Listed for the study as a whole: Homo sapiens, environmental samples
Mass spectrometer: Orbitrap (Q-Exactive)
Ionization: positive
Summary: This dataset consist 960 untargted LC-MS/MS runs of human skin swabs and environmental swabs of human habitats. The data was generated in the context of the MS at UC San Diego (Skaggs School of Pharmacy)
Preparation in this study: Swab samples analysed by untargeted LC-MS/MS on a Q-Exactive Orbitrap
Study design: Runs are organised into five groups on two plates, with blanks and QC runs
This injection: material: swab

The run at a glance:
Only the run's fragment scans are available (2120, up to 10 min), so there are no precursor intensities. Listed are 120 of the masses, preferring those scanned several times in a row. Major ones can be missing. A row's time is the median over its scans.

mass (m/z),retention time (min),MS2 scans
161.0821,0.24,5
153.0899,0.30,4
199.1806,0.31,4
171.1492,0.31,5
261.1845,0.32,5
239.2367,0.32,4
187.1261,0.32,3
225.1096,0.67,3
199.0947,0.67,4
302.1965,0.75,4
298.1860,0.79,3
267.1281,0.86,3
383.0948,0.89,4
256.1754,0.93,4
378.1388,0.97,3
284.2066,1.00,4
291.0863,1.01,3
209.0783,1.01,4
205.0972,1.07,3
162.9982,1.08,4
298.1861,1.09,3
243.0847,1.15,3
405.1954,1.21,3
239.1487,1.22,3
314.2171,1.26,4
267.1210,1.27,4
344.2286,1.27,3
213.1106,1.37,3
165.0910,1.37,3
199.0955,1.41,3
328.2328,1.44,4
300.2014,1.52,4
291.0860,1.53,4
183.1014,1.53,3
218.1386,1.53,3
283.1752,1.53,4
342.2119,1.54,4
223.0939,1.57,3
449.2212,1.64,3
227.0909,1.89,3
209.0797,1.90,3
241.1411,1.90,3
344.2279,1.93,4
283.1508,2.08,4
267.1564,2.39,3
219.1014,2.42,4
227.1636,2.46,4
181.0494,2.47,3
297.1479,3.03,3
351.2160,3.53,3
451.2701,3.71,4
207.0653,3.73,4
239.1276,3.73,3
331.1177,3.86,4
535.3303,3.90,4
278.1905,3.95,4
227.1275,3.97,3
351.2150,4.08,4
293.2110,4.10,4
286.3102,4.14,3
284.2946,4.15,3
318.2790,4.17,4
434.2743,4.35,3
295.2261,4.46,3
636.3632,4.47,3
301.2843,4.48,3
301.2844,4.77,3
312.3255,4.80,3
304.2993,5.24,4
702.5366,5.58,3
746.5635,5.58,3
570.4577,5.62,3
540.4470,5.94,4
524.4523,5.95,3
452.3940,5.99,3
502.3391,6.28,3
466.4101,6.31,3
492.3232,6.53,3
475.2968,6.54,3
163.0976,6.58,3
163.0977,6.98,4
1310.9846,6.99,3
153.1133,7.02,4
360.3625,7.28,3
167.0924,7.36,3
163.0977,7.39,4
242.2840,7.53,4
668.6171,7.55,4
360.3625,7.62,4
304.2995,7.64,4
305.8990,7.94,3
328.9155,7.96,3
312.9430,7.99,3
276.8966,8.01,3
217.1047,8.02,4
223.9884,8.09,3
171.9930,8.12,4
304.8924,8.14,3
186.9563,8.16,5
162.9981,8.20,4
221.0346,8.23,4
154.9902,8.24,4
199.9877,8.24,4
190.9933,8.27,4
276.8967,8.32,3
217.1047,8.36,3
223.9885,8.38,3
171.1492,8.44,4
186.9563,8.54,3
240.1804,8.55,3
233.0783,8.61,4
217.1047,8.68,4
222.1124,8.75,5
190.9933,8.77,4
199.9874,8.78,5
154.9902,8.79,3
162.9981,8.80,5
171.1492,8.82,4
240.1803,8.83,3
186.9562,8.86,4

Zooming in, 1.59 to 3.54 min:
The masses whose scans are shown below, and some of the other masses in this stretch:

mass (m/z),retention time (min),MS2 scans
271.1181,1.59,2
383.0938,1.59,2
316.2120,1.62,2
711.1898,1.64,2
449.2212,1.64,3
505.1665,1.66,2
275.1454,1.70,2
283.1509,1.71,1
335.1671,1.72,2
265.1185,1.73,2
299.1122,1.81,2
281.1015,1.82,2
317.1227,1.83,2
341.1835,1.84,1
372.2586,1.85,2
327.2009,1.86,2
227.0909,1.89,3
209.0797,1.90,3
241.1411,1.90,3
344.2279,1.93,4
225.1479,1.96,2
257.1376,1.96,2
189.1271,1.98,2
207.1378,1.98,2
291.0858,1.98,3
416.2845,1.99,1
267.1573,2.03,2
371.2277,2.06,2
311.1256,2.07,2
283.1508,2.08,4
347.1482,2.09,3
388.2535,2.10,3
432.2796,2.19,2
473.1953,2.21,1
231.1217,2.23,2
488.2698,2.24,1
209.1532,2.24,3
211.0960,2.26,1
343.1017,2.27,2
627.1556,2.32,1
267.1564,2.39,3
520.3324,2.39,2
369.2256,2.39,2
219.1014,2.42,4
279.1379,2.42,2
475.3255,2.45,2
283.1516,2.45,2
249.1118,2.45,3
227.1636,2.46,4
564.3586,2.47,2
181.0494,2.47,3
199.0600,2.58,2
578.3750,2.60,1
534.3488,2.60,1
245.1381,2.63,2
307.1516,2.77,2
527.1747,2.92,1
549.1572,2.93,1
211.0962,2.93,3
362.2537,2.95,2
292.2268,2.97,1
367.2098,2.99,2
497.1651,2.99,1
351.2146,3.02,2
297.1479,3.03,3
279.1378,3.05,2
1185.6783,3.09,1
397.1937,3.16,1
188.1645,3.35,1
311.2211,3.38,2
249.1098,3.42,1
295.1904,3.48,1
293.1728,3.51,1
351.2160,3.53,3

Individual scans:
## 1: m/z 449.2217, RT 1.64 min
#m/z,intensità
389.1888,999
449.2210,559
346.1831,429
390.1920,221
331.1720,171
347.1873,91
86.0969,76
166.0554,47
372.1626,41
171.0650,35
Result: Formula candidates: C22H33N4O4S+ 0.13. By mass alone: 86.0969 C5H12N+.

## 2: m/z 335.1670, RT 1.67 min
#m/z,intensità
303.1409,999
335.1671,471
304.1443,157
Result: Ion formula probably C13H28NaO8+. Another ion of the same compound would help confirm this.
Peak formulas, by exact mass: 335.1671 C13H28NaO8+ (precursor); 303.1409 C12H24NaO7+ (CH4O lost)

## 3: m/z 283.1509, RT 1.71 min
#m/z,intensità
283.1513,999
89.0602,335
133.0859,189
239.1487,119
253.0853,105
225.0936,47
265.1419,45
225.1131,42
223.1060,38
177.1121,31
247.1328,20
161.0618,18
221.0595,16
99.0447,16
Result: Ion formula probably C13H24NaO5+. This scan alone may not settle the call.
Peak formulas, by exact mass: 283.1513 C13H24NaO5+ (precursor); 265.1419 C13H22NaO4+ (H2O lost); 177.1121 C8H17O4+; 99.0447 C5H7O2+; 89.0602 C4H9O2+

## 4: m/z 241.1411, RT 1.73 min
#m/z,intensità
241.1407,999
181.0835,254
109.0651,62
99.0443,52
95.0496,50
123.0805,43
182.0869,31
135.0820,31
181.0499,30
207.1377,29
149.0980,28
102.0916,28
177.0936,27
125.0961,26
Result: Ion formula probably C11H22NaO4+.
Peak formulas, by exact mass: 241.1407 C11H22NaO4+ (precursor); 181.0835 C8H14NaO3+ (C3H8O lost); 125.0961 C8H13O+; 123.0805 C8H11O+; 109.0651 C7H9O+; 99.0443 C5H7O2+; 95.0496 C6H7O+

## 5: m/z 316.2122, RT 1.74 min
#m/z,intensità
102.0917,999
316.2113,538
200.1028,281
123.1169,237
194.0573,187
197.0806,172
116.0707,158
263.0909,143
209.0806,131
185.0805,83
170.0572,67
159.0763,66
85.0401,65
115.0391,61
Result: C16H30NO5+; most likely C16H29NO5 as [M+H]+. No structure assigned.
Ranked candidates for C16H29NO5 [M+H]+: COC(=O)CCC(=O)OCCN1C(C)(C)CC(O)CC1(C)C (13%); something else (87%)
Peak formulas, by exact mass: 316.2113 C16H30NO5+ (precursor); 185.0805 C9H13O4+; 123.1169 C9H15+; 116.0707 C5H10NO2+; 115.0391 C5H7O3+; 102.0917 C5H12NO+

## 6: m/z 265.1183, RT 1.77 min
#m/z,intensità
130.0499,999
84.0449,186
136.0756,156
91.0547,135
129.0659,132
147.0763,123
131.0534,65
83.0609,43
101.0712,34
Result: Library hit: Phenylacetylglutamine; C13H16N2O4; [M+H]+; N=C(O)CCC(N=C(O)Cc1ccccc1)C(=O)O. Compound class: Organic acids and derivatives / Carboxylic acids and derivatives.
Peak formulas, by exact mass: 147.0763 C5H11N2O3+; 136.0756 C8H10NO+ (piece *N=C(O)Cc1ccccc1); 130.0499 C5H8NO3+ (piece *C(CCC(=N)O)C(=O)O); 129.0659 C5H9N2O2+; 101.0712 C4H9N2O+; 91.0547 C7H7+ benzyl/tropylium; 84.0449 C4H6NO+; 83.0609 C4H7N2+

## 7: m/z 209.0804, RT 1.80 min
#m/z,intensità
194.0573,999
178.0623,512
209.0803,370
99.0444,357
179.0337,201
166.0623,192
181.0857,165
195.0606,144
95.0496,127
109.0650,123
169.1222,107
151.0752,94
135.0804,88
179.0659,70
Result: C11H13O4+; most likely C11H12O4 as [M+H]+. No structure assigned.
Ranked candidates for C11H12O4 [M+H]+: 4,6,7-trimethoxy-1-benzofuran, COc1cc(OC)c2ccoc2c1OC (21%); 4,5,7-trimethoxy-2-benzofuran, COc1cc(OC)c2cocc2c1OC (4%); 4,5,6-trimethoxy-1-benzofuran, COc1cc2occc2c(OC)c1OC (4%); something else (71%)
Peak formulas, by exact mass: 209.0803 C11H13O4+ (precursor); 194.0573 C10H10O4+•; 181.0857 C10H13O3+ (CO lost); 179.0337 C9H7O4+ (C2H6 lost); 178.0623 C10H10O3+•; 166.0623 C9H10O3+•; 151.0752 C9H11O2+ (C2H2O2 lost); 135.0804 C9H11O+ (C2H2O3 lost); 109.0650 C7H9O+; 99.0444 C5H7O2+; 95.0496 C6H7O+

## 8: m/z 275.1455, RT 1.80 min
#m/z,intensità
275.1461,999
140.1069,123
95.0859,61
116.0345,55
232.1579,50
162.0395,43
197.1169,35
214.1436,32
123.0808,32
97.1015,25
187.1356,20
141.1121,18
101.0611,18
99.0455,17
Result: Ion formula C11H24NaO6+; adduct and structure open. Another ion of the same compound would help confirm this.

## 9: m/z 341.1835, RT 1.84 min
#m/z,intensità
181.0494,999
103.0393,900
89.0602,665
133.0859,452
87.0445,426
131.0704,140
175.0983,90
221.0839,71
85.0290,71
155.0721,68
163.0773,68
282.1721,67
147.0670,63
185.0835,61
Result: By mass alone: 131.0704 C6H11O3+, 103.0393 C4H7O3+, 89.0602 C4H9O2+, 87.0445 C4H7O2+, 85.0290 C4H5O2+. Commonly read as 89.0602 (polyethylene glycol unit), though other structures fit.

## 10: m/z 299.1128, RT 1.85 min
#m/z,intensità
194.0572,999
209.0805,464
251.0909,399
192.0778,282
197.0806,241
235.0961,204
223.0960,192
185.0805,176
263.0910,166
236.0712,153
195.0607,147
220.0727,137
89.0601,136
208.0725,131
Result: C14H19O7+; most likely C14H18O7 as [M+H]+. No structure assigned.
Peak formulas, by exact mass: 263.0910 C14H15O5+ (2 H2O lost); 251.0909 C13H15O5+ (CH4O2 lost); 235.0961 C13H15O4+ (CH2O2 + H2O lost); 223.0960 C12H15O4+ (C2H4O3 lost); 220.0727 C12H12O4+•; 209.0805 C11H13O4+ (C3H6O3 lost); 208.0725 C11H12O4+•; 197.0806 C10H13O4+; 194.0572 C10H10O4+•; 192.0778 C11H12O3+•; 185.0805 C9H13O4+; 89.0601 C4H9O2+

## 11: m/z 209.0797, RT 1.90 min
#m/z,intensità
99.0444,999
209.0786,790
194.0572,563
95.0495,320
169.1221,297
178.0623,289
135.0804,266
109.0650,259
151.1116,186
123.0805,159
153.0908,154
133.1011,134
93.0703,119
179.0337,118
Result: Formula candidates: C11H13O4+ 0.61. Assuming C11H13O4+: assigned product ions: 179.0337 C9H7O4+, 153.0908 C9H13O2+, 135.0804 C9H11O+, 123.0805 C8H11O+, 109.0650 C7H9O+, 99.0444 C5H7O2+, 95.0495 C6H7O+, 93.0703 C7H9+. Precursor loses C2H2O3 to 135.0804, C3H2O3 to 123.0805.

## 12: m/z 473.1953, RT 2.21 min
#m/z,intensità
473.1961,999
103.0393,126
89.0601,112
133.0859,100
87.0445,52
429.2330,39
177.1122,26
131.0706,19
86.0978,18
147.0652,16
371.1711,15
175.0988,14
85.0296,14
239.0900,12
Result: Formula candidates: C21H33N2O8S+ 0.09. By mass alone: 131.0706 C6H11O3+, 103.0393 C4H7O3+, 89.0601 C4H9O2+, 87.0445 C4H7O2+. Commonly read as 89.0601 (polyethylene glycol unit), though other structures fit.

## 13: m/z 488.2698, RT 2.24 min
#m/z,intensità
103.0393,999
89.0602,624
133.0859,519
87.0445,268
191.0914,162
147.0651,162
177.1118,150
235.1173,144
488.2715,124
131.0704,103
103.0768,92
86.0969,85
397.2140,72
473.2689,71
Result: C20H42NO12+; most likely C20H38O12 as [M+NH4]+. No structure assigned. Class: Carboxylic acids and derivatives.
Ranked candidates for C20H38O12 [M+NH4]+: COC(=O)CCOCCOCCOCCOCCOCCOCCOCCOCC(=O)O (24%); CC(=O)OCCOCCOCCOCCOCCOCCOCCOCCOCC(=O)O (17%); O=CCOCCOCCOCCOCCOCCOCCOCCOCCOCC(=O)O (in silico) (3%); something else (56%)
Peak formulas, by exact mass: 488.2715 C20H42NO12+ (precursor); 235.1173 C10H19O6+; 191.0914 C8H15O5+; 177.1118 C8H17O4+; 147.0651 C6H11O4+; 131.0704 C6H11O3+; 103.0393 C4H7O3+; 89.0602 C4H9O2+; 87.0445 C4H7O2+

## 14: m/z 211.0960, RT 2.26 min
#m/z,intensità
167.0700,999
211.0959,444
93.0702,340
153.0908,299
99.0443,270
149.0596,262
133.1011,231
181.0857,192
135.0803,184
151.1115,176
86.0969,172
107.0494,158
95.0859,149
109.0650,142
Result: The ion is best explained as C11H15O4+.
Peak formulas, by exact mass: 211.0959 C11H15O4+ (precursor); 181.0857 C10H13O3+ (CH2O lost); 167.0700 C9H11O3+ (C2H4O lost); 153.0908 C9H13O2+ (C2H2O2 lost); 149.0596 C9H9O2+ (C2H6O2 lost); 135.0803 C9H11O+ (C2H4O3 lost); 109.0650 C7H9O+; 107.0494 C7H7O+; 99.0443 C5H7O2+; 95.0859 C7H11+; 93.0702 C7H9+

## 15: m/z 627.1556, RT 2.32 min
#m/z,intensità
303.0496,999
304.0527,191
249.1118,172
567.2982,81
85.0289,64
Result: C27H31O17+; most likely C27H30O17 as [M+H]+. No structure assigned. Class: Flavonoids.
Peak formulas, by exact mass: 303.0496 C15H11O7+; 249.1118 C14H17O4+; 85.0289 C4H5O2+

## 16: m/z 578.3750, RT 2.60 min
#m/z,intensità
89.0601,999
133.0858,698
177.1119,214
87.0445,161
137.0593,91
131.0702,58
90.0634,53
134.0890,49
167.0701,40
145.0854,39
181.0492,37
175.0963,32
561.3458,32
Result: C25H56NO13+; most likely C25H52O13 as [M+NH4]+. No structure assigned. Class: Organooxygen compounds.
Peak formulas, by exact mass: 177.1119 C8H17O4+; 167.0701 C9H11O3+; 137.0593 C8H9O2+; 131.0702 C6H11O3+; 89.0601 C4H9O2+; 87.0445 C4H7O2+

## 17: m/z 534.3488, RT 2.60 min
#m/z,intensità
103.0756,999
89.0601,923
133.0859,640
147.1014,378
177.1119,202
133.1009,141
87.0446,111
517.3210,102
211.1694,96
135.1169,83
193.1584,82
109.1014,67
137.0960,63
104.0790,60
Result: C23H52NO12+; most likely C23H48O12 as [M+NH4]+. No structure assigned. Class: Organooxygen compounds.
Ranked candidates for C23H48O12 [M+NH4]+: COCCOCCOCCOCCOCCOCCOCCOCCOCCOCCOCCO (47%); something else (53%)
Peak formulas, by exact mass: 517.3210 C23H49O12+ (NH3 lost); 211.1694 C13H23O2+; 193.1584 C13H21O+; 177.1119 C8H17O4+; 147.1014 C7H15O3+; 137.0960 C9H13O+; 135.1169 C10H15+; 109.1014 C8H13+; 103.0756 C5H11O2+; 89.0601 C4H9O2+; 87.0446 C4H7O2+

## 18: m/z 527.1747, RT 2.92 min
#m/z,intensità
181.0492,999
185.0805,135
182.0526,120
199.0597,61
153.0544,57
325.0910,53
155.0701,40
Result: Tentatively COc1cc(C(=O)OCC2OC(Oc3cc(OC)c(OC)c(OC)c3)C(O)C(O)C2O)cc(OC)c1O or a related isomer (C24H30O13, [M+H]+). Class: Tannins.
Ranked candidates for C24H30O13 [M+H]+: COc1cc(C(=O)OCC2OC(Oc3cc(OC)c(OC)c(OC)c3)C(O)C(O)C2O)cc(OC)c1O (12%); COc1cc(OC)c(OC2OC(COC(=O)c3cc(OC)c(O)c(OC)c3)C(O)C(O)C2O)c(OC)c1 (in silico) (4%); something else (84%)
Peak formulas, by exact mass: 325.0910 C15H17O8+; 199.0597 C9H11O5+; 185.0805 C9H13O4+; 181.0492 C9H9O4+; 155.0701 C8H11O3+; 153.0544 C8H9O3+

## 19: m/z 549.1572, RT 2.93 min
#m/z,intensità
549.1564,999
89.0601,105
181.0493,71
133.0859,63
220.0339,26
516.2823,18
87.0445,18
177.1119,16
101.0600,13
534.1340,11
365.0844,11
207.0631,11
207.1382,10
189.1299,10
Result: Elutes with scan 18, and together they fit one molecule, C24H30O13, as [M+H]+ there and [M+Na]+ here. The ion is then C24H30NaO13+.
Peak formulas, by exact mass: 549.1564 C24H30NaO13+ (precursor); 534.1340 C23H27NaO13+•; 365.0844 C15H18NaO9+; 220.0339 C9H9NaO5+•; 207.1382 C13H19O2+; 207.0631 C9H12NaO4+; 181.0493 C9H9O4+; 177.1119 C8H17O4+; 101.0600 C5H9O2+; 89.0601 C4H9O2+; 87.0445 C4H7O2+

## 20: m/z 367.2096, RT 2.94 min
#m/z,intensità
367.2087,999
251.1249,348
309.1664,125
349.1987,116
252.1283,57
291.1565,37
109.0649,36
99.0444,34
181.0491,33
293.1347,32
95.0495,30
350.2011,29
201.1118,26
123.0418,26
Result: Ion formula C18H32NaO6+; adduct and structure open. Another ion of the same compound would help confirm this.
Peak formulas, by exact mass: 367.2087 C18H32NaO6+ (precursor); 349.1987 C18H30NaO5+ (H2O lost); 309.1664 C15H26NaO5+ (C3H6O lost); 293.1347 C14H22NaO5+ (C4H10O lost); 291.1565 C15H24NaO4+ (C3H8O2 lost); 251.1249 C12H20NaO4+; 201.1118 C10H17O4+; 181.0491 C9H9O4+; 123.0418 C5H8NaO2+; 109.0649 C7H9O+; 99.0444 C5H7O2+; 95.0495 C6H7O+

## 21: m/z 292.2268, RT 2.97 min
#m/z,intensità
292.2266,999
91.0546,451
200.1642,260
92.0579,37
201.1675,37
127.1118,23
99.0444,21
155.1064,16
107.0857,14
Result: C18H30NO2+; most likely C18H30NO2 as [M]+. No structure assigned. Class: Benzene and substituted derivatives.
Ranked candidates for C18H30NO2 [M]+: C[N+](C)(CCCCCCCCC(=O)O)Cc1ccccc1 (in silico) (21%); something else (79%)
Peak formulas, by exact mass: 292.2266 C18H30NO2+ (precursor); 200.1642 C11H22NO2+ (C7H8 lost); 127.1118 C8H15O+; 99.0444 C5H7O2+; 91.0546 C7H7+

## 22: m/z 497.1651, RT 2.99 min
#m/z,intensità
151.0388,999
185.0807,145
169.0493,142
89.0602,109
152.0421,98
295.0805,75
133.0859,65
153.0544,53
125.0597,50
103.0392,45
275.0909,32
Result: Ion formula C23H29O12+; adduct and structure open. Class: Tannins.
Peak formulas, by exact mass: 295.0805 C14H15O7+; 185.0807 C9H13O4+; 169.0493 C8H9O4+; 153.0544 C8H9O3+; 151.0388 C8H7O3+; 125.0597 C7H9O2+; 103.0392 C4H7O3+; 89.0602 C4H9O2+

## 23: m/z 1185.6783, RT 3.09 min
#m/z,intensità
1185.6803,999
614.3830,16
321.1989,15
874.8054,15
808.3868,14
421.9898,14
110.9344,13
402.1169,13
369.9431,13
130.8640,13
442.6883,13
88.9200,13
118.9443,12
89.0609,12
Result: Ion formula probably C52H106NaO27+. Another ion of the same compound would help confirm this.

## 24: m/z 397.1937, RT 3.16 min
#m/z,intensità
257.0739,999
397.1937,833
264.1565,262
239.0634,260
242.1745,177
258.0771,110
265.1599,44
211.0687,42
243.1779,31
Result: Formula candidates: C17H30N2NaO7+ 0.16.

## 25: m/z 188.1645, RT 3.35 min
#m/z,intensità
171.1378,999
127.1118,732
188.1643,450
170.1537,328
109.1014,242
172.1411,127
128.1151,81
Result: Ion formula C10H22NO2+; adduct and structure open.
Peak formulas, by exact mass: 188.1643 C10H22NO2+ (precursor); 171.1378 C10H19O2+ (NH3 lost); 170.1537 C10H20NO+ (H2O lost); 127.1118 C8H15O+ (C2H7NO lost); 109.1014 C8H13+

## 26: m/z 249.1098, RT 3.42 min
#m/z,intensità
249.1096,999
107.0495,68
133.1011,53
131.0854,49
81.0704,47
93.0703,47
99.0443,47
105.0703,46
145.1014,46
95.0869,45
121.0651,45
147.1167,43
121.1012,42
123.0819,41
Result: Ion formula probably C12H18NaO4+.
Peak formulas, by exact mass: 249.1096 C12H18NaO4+ (precursor); 147.1167 C11H15+; 145.1014 C11H13+; 131.0854 C10H11+; 121.1012 C9H13+; 121.0651 C8H9O+; 107.0495 C7H7O+; 105.0703 C8H9+; 99.0443 C5H7O2+; 93.0703 C7H9+; 81.0704 C6H9+

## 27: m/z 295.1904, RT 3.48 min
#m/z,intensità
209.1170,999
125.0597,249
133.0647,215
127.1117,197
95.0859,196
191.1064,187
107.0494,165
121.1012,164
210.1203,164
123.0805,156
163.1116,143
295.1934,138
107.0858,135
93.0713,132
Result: C17H27O4+; most likely C17H26O4 as [M+H]+. No structure assigned.
Peak formulas, by exact mass: 295.1934 C17H27O4+ (precursor); 209.1170 C12H17O3+ (C5H10O lost); 191.1064 C12H15O2+; 163.1116 C11H15O+; 133.0647 C9H9O+; 127.1117 C8H15O+; 125.0597 C7H9O2+; 123.0805 C8H11O+; 121.1012 C9H13+; 107.0858 C8H11+; 107.0494 C7H7O+; 95.0859 C7H11+

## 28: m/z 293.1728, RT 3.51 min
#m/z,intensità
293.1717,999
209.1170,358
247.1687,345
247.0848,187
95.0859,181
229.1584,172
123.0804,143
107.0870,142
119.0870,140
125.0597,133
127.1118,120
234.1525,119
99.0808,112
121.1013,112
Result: Precursor loses CH2O2 to 247.1687. By mass alone: 121.1013 C9H13+, 99.0808 C6H11O+, 95.0859 C7H11+.

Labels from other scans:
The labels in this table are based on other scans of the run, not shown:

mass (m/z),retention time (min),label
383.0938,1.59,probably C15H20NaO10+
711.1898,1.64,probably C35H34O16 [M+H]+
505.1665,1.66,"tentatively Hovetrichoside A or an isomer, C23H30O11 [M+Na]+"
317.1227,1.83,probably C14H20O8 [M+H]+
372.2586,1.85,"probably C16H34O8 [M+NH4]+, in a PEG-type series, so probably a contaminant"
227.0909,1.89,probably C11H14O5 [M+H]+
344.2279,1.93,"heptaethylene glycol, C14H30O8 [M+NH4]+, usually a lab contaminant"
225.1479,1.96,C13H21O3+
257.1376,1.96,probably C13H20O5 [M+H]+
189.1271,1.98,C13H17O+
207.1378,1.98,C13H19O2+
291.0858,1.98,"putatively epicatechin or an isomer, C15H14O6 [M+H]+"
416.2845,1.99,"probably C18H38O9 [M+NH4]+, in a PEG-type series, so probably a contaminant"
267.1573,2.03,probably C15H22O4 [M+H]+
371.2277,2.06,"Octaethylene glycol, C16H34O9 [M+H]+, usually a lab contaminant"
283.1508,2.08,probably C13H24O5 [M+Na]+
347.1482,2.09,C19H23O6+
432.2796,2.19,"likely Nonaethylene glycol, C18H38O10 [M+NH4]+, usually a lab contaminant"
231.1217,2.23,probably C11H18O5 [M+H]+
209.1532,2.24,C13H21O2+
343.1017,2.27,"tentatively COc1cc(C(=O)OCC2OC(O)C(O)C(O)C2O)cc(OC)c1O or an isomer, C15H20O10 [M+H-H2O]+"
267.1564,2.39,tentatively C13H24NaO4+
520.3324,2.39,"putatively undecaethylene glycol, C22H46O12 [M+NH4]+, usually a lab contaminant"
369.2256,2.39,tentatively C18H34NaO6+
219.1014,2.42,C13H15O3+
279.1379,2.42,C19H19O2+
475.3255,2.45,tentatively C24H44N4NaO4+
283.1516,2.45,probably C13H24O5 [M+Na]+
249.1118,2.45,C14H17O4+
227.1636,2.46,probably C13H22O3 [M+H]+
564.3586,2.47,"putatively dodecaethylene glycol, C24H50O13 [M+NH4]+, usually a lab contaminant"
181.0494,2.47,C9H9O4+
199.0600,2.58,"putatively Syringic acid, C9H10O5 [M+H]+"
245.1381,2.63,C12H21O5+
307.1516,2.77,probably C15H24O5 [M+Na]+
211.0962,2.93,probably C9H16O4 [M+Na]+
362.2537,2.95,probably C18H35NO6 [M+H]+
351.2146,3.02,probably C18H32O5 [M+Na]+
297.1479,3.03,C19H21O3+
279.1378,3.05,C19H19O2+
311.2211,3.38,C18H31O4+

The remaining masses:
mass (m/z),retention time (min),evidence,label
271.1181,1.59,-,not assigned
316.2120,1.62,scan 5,probably C16H29NO5 [M+H]+
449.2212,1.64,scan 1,not assigned
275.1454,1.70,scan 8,probably C11H24NaO6+
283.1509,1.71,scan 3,tentatively C13H24NaO5+
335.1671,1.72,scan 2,tentatively C13H28NaO8+
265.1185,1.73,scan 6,"putatively Phenylacetylglutamine, C13H16N2O4 [M+H]+"
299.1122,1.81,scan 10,probably C14H18O7 [M+H]+
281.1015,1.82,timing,probably [M+H-2H2O]+ of the molecule that gives 317.1227 (C14H20O8)
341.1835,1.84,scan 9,not assigned
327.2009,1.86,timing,"probably [M+H]+ of the molecule that gives 344.2279 (heptaethylene glycol), usually a lab contaminant"
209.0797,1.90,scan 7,probably C11H12O4 [M+H]+
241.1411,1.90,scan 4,tentatively C11H22NaO4+
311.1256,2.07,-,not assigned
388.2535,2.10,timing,"probably [M+NH4]+ of the molecule that gives 371.2277 (Octaethylene glycol), usually a lab contaminant"
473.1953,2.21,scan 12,not assigned
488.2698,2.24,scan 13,probably C20H38O12 [M+NH4]+
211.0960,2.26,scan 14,C11H15O4+
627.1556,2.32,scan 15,probably C27H30O17 [M+H]+
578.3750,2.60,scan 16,probably C25H52O13 [M+NH4]+
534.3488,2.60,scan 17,probably C23H48O12 [M+NH4]+
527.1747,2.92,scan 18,"tentatively COc1cc(C(=O)OCC2OC(Oc3cc(OC)c(OC)c(OC)c3)C(O)C(O)C2O)cc(OC)c1O or an isomer, C24H30O13 [M+H]+"
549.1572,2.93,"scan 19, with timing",probably [M+Na]+ of the molecule that gives 527.1747 (C24H30O13)
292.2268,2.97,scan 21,probably C18H30NO2 [M]+
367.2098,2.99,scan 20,probably C18H32NaO6+
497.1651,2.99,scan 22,C23H29O12+
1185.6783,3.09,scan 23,"tentatively C52H106NaO27+, in a PEG-type series, so probably a contaminant"
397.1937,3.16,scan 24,not assigned
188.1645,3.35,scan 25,C10H22NO2+
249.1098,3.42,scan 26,tentatively C12H18NaO4+
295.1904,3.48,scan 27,probably C17H26O4 [M+H]+
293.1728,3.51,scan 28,not assigned
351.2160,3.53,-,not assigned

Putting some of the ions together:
- At 1.83 min, 2 masses probably come from one molecule, C14H20O8: 317.1227 [M+H]+ and 281.1015 [M+H-2H2O]+.
- At 1.93 min, 2 masses probably come from one molecule, heptaethylene glycol (C14H30O8), usually a lab contaminant: 344.2279 [M+NH4]+ and 327.2009 [M+H]+.
- At 2.06 min, 2 masses probably come from one molecule, Octaethylene glycol (C16H34O9), usually a lab contaminant: 371.2277 [M+H]+ and 388.2535 [M+NH4]+.
- At 2.92 min, 2 masses probably come from one molecule, tentatively COc1cc(C(=O)OCC2OC(Oc3cc(OC)c(OC)c(OC)c3)C(O)C(O)C2O)cc(OC)c1O or an isomer (C24H30O13): 527.1747 [M+H]+ and 549.1572 [M+Na]+.